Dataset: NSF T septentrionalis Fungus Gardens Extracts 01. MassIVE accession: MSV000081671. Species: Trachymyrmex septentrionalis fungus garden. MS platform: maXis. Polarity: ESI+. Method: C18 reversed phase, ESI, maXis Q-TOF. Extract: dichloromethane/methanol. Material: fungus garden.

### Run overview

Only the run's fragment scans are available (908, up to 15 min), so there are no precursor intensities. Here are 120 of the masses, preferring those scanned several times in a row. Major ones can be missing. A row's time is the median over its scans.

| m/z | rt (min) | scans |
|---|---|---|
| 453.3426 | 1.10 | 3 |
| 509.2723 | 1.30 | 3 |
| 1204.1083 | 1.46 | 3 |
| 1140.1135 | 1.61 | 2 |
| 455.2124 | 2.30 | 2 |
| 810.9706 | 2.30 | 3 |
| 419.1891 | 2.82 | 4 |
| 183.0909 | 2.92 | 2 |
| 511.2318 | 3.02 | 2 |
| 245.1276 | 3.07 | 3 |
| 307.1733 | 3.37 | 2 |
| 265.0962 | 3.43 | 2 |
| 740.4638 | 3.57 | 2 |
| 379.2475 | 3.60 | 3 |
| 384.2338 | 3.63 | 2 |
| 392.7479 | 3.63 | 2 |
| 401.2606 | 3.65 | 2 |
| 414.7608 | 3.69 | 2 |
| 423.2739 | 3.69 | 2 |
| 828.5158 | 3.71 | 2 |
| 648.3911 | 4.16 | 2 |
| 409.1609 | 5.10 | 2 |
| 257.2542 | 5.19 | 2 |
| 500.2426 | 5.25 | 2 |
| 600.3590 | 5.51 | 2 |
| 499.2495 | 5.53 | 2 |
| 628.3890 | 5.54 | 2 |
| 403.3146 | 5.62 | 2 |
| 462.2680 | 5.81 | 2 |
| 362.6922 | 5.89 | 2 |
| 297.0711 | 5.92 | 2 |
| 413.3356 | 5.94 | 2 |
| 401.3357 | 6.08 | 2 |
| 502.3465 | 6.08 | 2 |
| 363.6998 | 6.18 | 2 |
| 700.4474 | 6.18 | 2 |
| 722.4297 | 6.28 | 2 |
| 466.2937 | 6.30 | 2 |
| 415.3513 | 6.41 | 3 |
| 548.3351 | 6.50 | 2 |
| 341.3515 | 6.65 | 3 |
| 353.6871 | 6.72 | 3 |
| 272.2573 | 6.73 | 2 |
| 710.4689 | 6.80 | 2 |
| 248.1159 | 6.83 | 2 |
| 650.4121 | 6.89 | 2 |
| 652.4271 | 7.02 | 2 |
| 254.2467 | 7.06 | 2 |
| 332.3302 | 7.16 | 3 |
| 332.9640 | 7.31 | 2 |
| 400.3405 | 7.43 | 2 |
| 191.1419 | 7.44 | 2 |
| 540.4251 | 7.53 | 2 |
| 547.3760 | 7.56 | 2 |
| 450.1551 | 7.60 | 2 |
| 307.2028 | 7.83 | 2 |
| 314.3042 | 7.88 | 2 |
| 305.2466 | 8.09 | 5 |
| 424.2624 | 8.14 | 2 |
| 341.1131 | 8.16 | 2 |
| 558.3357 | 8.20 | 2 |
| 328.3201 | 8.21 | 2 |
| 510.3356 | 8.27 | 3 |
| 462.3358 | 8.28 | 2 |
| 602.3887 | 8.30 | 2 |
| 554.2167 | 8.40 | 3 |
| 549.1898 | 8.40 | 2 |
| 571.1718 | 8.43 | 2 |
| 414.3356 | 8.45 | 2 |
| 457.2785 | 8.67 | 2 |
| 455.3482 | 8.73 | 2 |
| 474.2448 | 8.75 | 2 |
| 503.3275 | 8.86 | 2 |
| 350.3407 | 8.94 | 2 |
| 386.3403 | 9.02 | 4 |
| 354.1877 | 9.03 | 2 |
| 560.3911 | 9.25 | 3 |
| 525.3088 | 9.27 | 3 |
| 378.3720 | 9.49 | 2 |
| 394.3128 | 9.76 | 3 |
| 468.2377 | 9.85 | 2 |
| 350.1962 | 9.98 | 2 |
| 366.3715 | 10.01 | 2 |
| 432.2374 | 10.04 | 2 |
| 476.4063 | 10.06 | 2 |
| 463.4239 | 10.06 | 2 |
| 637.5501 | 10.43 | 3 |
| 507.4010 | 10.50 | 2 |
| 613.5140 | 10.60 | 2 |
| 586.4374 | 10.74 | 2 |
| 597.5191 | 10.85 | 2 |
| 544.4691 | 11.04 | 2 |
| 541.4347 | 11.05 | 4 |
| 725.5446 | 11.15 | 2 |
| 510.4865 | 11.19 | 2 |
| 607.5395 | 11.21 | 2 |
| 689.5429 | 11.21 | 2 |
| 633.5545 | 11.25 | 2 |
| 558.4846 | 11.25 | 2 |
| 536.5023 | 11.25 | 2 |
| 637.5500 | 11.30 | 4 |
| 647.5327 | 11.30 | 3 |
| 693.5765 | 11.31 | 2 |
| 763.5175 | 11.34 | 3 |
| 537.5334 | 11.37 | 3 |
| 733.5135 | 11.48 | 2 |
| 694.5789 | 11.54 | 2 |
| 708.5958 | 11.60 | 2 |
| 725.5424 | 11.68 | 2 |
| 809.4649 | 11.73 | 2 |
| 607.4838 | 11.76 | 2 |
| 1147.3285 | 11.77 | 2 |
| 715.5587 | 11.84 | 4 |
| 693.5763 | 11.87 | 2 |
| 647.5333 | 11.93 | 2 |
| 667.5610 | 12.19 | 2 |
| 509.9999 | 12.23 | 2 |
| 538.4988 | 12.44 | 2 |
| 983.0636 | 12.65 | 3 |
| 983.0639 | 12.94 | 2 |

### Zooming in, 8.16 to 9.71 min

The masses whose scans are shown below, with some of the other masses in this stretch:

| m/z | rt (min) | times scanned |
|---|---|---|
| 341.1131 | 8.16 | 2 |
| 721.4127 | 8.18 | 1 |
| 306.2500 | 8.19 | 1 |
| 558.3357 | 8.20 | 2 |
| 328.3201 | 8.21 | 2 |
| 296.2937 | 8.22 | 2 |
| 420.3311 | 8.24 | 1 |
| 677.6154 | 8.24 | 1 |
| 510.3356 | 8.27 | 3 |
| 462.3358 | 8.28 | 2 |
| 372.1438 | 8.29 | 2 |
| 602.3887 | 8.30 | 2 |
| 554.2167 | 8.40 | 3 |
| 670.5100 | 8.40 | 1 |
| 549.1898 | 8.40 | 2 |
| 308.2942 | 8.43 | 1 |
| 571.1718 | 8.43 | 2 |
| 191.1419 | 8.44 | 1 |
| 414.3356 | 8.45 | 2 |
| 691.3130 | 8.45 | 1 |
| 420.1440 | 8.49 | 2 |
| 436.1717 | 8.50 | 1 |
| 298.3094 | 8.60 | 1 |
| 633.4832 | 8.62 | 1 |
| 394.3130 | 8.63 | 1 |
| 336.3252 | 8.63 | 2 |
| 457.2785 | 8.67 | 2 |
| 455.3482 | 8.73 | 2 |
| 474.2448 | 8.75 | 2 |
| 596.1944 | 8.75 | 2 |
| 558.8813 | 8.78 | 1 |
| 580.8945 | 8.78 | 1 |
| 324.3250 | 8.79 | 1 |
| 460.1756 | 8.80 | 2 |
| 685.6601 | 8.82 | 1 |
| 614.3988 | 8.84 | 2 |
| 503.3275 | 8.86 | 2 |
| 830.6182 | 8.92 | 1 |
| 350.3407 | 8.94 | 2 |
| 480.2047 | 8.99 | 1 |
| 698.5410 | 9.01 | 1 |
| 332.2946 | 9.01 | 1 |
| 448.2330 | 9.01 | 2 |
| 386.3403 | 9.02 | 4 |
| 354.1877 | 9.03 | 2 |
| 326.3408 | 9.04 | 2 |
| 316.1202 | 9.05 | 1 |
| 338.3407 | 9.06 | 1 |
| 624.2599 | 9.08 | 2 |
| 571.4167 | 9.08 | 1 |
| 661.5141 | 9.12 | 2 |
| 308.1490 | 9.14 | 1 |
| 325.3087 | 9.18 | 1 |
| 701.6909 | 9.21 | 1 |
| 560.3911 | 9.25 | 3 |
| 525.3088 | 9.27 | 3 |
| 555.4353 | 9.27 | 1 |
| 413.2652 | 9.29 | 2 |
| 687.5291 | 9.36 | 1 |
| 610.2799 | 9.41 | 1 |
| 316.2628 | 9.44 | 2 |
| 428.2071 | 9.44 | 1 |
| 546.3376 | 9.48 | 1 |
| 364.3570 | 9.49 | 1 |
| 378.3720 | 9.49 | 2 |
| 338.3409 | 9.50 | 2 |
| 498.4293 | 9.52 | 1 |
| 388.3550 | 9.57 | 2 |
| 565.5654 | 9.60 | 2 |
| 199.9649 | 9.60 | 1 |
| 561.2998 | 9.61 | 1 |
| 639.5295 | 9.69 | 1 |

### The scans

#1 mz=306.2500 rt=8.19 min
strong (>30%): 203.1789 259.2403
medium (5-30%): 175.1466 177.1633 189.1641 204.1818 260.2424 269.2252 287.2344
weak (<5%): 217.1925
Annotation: The ion is C20H33O2+. What was isolated is the M+1 isotope of that ion.

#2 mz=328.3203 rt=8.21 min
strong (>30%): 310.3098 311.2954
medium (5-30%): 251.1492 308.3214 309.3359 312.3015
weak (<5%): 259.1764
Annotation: The ion is C20H42NO2+. Estimated probability 0.99.
Fragment ions: 311.2954 C20H39O2+ loss of NH3; 310.3098 C20H40NO+ loss of H2O

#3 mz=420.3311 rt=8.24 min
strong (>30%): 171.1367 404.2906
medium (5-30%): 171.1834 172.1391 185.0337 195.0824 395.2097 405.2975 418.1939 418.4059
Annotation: Tentative composition C22H46NO6+. This scan alone may not settle the call. Some main peaks are unassigned, so the spectrum may be mixed.

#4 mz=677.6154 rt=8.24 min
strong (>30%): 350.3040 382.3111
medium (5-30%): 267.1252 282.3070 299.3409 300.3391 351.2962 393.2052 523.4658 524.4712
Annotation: Tentative composition C40H82N2NaO4+. This ion alone may not settle the call. Estimated probability 0.75.
Fragment ions: 351.2962 C19H40N2NaO2+; 299.3409 C19H43N2+

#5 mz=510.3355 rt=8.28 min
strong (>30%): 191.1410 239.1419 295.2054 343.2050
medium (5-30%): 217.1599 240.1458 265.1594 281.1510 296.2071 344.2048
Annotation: Ion C35H44NO2+, likely [M+NH4]+ of C35H40O2; structure open. This scan alone may not settle the call. Estimated probability 0.70.
Fragment ions: 343.2050 C25H27O+; 295.2054 C21H27O+; 265.1594 C19H21O+; 239.1419 C17H19O+

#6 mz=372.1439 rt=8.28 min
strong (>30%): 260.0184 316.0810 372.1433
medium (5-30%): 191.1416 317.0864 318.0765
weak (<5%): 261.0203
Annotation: Ion C21H26NOS2+, likely [M+H]+ of C21H25NOS2; structure open. Estimated probability 0.93. Likely class: Benzothiazoles.
Fragment ions: 372.1433 C21H26NOS2+ precursor; 316.0810 C17H18NOS2+ loss of C4H8; 260.0184 C13H10NOS2+
Possible structures for C21H25NOS2 [M+H]+ (probability): CC(C)(C)c1cc(Sc2nc3ccccc3s2)cc(C(C)(C)C)c1O (in silico): 19%; CC(C)(C)c1cc(Sc2nc3ccccc3s2)c(O)c(C(C)(C)C)c1 (in silico): 4%; not listed: 77%

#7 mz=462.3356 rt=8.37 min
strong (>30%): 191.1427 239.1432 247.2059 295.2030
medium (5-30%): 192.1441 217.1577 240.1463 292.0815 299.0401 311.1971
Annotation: Ion C31H44NO2+, likely [M+NH4]+ of C31H40O2; structure open. Estimated probability 0.83.
Fragment ions: 247.2059 C17H27O+; 239.1432 C17H19O+; 217.1577 C15H21O+; 191.1427 C13H19O+

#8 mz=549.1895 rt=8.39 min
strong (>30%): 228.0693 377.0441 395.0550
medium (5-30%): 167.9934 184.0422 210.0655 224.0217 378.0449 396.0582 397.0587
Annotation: Tentative composition C27H37N2O4S3+. Estimated probability 0.58.
Fragment ions: 397.0587 C18H21O4S3+; 395.0550 C17H19N2O3S3+; 377.0441 C17H17N2O2S3+; 228.0693 C10H14NO3S+; 184.0422 C8H10NO2S+; 167.9934 C7H6NS2+

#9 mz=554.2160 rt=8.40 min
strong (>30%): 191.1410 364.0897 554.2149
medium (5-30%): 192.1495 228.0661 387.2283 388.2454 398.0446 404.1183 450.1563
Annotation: Formula candidates: C25H36N3O9S+ 0.08. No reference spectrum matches.

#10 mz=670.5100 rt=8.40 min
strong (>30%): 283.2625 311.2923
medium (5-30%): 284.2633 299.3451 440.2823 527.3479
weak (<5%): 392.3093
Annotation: [M+NH4]+ of C34H68O11; a weak lead is CCCCCCCCCCCCCCCC(=O)OCCOCCOCCOCCOCCOCCOCCOCCOCCO or something close to it. Estimated probability 0.65. Likely class: Fatty Acyls. This scan alone may not settle the call.
Fragment ions: 283.2625 C18H35O2+

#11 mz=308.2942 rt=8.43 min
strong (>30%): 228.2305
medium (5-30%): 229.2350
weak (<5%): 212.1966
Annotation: Tentative composition C20H38NO+. This scan alone may not settle the call.

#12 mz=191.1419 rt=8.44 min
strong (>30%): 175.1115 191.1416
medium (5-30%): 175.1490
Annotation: The ion is C13H19O+. This scan alone may not settle the call. Estimated probability 0.92.
Fragment ions: 191.1416 C13H19O+ precursor; 175.1115 C12H15O+ loss of CH4
Possible structures for C13H18O [M+H]+ (probability): 1-(4-pentylphenyl)ethanone, CCCCCc1ccc(C(C)=O)cc1: 21%; not listed: 79%

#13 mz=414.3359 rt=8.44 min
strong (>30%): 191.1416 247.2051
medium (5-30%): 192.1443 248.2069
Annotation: Tentative composition C27H44NO2+. This scan alone may not settle the call.

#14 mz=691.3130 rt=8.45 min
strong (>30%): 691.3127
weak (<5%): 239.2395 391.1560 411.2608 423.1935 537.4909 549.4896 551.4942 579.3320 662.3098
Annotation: Tentative composition C34H54NaO9P2+. This ion alone may not settle the call.

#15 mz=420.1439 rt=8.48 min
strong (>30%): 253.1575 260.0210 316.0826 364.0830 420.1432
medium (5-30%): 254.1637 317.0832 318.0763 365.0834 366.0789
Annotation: Formula candidates: C19H27NNaO6S+ 0.09. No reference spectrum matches.

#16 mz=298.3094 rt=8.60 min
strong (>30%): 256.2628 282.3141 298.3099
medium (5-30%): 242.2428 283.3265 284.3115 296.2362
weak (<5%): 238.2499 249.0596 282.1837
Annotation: Tentative composition C19H40NO+.

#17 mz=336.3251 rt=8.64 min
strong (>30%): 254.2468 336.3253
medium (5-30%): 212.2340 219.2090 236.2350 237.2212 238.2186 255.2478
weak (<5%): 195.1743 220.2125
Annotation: The ion is C22H42NO+. This scan alone may not settle the call. Estimated probability 0.91.
Fragment ions: 336.3253 C22H42NO+ precursor; 254.2468 C16H32NO+ loss of C6H10; 237.2212 C16H29O+ loss of C6H13N; 195.1743 C13H23O+

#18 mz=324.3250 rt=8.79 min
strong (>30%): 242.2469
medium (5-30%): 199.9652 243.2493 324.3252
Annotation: Ion C21H42NO+, likely [M+H]+ of C21H41NO; structure open. Estimated probability 0.95.
Fragment ions: 324.3252 C21H42NO+ precursor; 242.2469 C15H32NO+ loss of C6H10
Possible structures for C21H41NO [M+H]+ (probability): CCCCCCCCCCCCCCC(=O)NC1CCCCC1 (in silico): 10%; not listed: 90%

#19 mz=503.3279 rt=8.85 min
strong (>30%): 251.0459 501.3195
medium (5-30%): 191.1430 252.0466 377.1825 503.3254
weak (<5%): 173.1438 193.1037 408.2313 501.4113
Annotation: Tentative composition C30H48O4P+. Estimated probability 0.54.
Fragment ions: 503.3254 C30H48O4P+ precursor; 251.0459 C12H12O4P+; 191.1430 C13H19O+
Possible structures for C30H47O4P [M+H]+ (probability): bis(4-nonylphenyl) hydrogen phosphate, CCCCCCCCCc1ccc(OP(=O)(O)Oc2ccc(CCCCCCCCC)cc2)cc1: 38%; dinonyl (2-phenylphenyl) phosphate, CCCCCCCCCOP(=O)(OCCCCCCCCC)Oc1ccccc1-c1ccccc1: 4%; not listed: 58%

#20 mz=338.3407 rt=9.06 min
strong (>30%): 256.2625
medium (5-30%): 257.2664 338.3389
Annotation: Ion C22H44NO+, likely [M+H]+ of C22H43NO; structure open. Estimated probability 0.99.
Fragment ions: 338.3389 C22H44NO+ precursor; 256.2625 C16H34NO+ loss of C6H10
Possible structures for C22H43NO [M+H]+ (probability): N-cyclohexylhexadecanamide, CCCCCCCCCCCCCCCC(=O)NC1CCCCC1: 59%; not listed: 41%

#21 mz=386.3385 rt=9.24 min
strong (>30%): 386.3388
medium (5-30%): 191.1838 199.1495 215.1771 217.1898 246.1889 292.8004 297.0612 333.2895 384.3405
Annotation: Tentative composition C24H45NNaO+. This ion alone may not settle the call.

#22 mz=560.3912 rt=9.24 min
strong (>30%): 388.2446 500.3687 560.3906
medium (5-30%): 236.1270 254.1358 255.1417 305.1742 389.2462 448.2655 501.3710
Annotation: Ion C31H55NNaO6+, likely [M+Na]+ of C31H55NO6; structure open. Estimated probability 0.80.
Fragment ions: 560.3906 C31H55NNaO6+ precursor; 500.3687 C29H51NNaO4+ loss of C2H4O2; 448.2655 C23H39NNaO6+; 388.2446 C21H35NNaO4+; 305.1742 C18H25O4+; 254.1358 C11H21NNaO4+; 236.1270 C13H18NO3+

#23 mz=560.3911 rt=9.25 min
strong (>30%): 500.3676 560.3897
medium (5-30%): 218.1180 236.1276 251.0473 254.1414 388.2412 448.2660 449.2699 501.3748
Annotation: The ion is C31H55NNaO6+. This scan alone may not settle the call.

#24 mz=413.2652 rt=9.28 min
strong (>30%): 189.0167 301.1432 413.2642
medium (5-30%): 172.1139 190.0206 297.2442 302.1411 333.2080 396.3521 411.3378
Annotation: Ion C24H38NaO4+, likely [M+Na]+ of C24H38O4; structure open.

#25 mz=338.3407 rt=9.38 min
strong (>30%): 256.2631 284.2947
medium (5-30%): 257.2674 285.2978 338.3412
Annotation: The ion is C22H44NO+. This scan alone may not settle the call. Estimated probability 0.95.
Fragment ions: 338.3412 C22H44NO+ precursor; 284.2947 C18H38NO+ loss of C4H6; 256.2631 C16H34NO+ loss of C6H10

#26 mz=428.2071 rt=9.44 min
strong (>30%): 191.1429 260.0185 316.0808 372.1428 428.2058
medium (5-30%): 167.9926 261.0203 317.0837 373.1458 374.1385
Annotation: Ion C25H34NOS2+, likely [M+H]+ of C25H33NOS2; structure open. Estimated probability 0.96. Likely class: Benzothiazoles.
Fragment ions: 428.2058 C25H34NOS2+ precursor; 316.0808 C17H18NOS2+; 260.0185 C13H10NOS2+; 191.1429 C13H19O+; 167.9926 C7H6NS2+

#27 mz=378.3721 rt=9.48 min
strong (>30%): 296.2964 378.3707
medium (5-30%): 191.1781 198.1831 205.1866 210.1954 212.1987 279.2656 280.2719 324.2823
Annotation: The ion is C25H48NO+. This scan alone may not settle the call.

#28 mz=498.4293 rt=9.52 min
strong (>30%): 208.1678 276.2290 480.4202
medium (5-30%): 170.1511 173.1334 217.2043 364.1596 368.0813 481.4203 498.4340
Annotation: Tentative composition C33H56NO2+.

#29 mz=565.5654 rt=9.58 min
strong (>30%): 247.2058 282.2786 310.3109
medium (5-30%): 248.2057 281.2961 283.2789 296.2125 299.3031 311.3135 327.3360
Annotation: Likely N-[2-(hexadecanoylamino)ethyl]octadecanamide, CCCCCCCCCCCCCCCCCC(=O)NCCNC(=O)CCCCCCCCCCCCCCC or a close isomer (C36H72N2O2, [M+H]+). Estimated probability 0.74. Likely class: Fatty Acyls.
Fragment ions: 327.3360 C20H43N2O+; 310.3109 C20H40NO+; 282.2786 C18H36NO+; 281.2961 C18H37N2+; 247.2058 C17H27O+

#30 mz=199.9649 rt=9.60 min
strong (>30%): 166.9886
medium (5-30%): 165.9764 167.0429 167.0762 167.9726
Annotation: Tentative composition C7H6NS3+. This scan alone may not settle the call. Some main peaks are unassigned, so the spectrum may be mixed.

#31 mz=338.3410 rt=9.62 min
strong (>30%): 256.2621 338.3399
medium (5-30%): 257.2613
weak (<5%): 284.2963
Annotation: [M+H]+ of C22H43NO; a weak lead is N-cyclohexylhexadecanamide, CCCCCCCCCCCCCCCC(=O)NC1CCCCC1 or something close to it. This scan alone may not settle the call. Estimated probability 0.67.
Fragment ions: 338.3399 C22H44NO+ precursor; 256.2621 C16H34NO+ loss of C6H10

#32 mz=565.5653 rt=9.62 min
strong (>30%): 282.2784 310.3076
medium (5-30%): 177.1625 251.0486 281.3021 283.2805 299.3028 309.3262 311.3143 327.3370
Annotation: The ion is C36H73N2O2+. This scan alone may not settle the call.

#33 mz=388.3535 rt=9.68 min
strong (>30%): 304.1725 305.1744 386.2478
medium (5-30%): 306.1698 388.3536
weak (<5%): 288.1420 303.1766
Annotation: The ion is C24H47NNaO+. This ion alone may not settle the call. Some main peaks are unassigned, so the spectrum may be mixed.

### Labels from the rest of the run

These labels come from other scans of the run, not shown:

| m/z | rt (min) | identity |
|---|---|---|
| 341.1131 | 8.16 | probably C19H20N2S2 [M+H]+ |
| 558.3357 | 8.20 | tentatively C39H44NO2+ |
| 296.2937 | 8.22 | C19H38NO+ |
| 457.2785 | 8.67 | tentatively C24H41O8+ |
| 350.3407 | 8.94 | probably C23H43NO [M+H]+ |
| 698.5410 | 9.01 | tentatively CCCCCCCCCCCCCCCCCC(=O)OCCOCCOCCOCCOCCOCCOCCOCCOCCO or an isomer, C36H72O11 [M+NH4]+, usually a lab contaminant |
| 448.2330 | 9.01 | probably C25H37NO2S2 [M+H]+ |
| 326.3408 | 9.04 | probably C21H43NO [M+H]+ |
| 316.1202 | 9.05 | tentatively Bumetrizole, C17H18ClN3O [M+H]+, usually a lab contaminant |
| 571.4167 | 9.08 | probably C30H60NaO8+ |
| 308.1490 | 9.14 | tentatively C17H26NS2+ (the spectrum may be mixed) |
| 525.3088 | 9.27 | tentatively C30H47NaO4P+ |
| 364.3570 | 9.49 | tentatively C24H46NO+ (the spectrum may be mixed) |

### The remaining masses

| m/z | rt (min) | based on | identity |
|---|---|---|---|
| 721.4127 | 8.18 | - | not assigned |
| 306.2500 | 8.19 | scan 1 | perhaps an isotope peak of C20H33O2+ |
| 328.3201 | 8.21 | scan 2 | C20H42NO2+ |
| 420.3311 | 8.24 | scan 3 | tentatively C22H46NO6+ (the spectrum may be mixed) |
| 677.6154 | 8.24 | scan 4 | tentatively C40H82N2NaO4+ |
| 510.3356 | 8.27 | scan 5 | probably C35H40O2 [M+NH4]+ |
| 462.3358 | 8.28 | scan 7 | probably C31H40O2 [M+NH4]+ |
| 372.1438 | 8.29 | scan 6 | probably C21H25NOS2 [M+H]+ |
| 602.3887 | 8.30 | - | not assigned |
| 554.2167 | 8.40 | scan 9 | not assigned |
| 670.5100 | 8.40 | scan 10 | tentatively CCCCCCCCCCCCCCCC(=O)OCCOCCOCCOCCOCCOCCOCCOCCOCCO or an isomer, C34H68O11 [M+NH4]+, usually a lab contaminant |
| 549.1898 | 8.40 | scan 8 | tentatively C27H37N2O4S3+ |
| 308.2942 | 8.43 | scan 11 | tentatively C20H38NO+ |
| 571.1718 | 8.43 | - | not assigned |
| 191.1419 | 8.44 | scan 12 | probably C13H19O+ |
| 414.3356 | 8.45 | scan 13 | tentatively C27H44NO2+ |
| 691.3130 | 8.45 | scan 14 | tentatively C34H54NaO9P2+ |
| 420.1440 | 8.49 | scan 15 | not assigned |
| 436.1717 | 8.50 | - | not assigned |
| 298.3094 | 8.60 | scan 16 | tentatively C19H40NO+ |
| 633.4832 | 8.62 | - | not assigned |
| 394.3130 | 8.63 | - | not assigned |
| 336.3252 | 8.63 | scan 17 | probably C22H42NO+ |
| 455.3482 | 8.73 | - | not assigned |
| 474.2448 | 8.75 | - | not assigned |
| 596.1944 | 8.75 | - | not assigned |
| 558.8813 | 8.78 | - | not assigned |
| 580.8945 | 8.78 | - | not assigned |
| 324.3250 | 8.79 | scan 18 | probably C21H41NO [M+H]+ |
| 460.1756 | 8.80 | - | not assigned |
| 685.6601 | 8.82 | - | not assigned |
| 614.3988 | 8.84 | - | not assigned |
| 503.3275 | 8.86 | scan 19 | tentatively C30H48O4P+ |
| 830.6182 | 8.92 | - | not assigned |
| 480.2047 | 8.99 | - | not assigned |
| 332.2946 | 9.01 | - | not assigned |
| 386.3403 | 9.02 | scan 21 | tentatively C24H45NNaO+ |
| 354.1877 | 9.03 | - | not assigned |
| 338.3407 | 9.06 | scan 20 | probably C22H43NO [M+H]+ |
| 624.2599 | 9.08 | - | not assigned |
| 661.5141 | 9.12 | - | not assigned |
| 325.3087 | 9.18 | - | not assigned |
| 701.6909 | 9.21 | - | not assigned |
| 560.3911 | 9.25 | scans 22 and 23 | probably C31H55NO6 [M+Na]+ |
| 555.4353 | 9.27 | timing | probably [M+NH4]+ of the molecule that gives 560.3911 (C31H55NO6) |
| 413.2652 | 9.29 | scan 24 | probably C24H38O4 [M+Na]+ |
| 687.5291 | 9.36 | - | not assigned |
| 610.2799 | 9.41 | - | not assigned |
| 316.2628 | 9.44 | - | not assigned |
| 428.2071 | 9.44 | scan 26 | probably C25H33NOS2 [M+H]+ |
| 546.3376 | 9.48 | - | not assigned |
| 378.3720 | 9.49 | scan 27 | probably C25H48NO+ |
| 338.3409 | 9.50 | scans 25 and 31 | tentatively N-cyclohexylhexadecanamide or an isomer, C22H43NO [M+H]+, usually a lab contaminant |
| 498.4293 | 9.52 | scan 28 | tentatively C33H56NO2+ |
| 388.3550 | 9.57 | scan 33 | probably C24H47NNaO+ (the spectrum may be mixed) |
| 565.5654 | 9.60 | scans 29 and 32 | likely N-[2-(hexadecanoylamino)ethyl]octadecanamide or an isomer, C36H72N2O2 [M+H]+, usually a lab contaminant |
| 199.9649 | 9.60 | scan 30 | tentatively C7H6NS3+ (the spectrum may be mixed) |
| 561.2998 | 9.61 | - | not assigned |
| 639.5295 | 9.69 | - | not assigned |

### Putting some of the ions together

- At 9.25 min, 2 masses probably come from one molecule, C31H55NO6: 560.3911 [M+Na]+ and 555.4353 [M+NH4]+.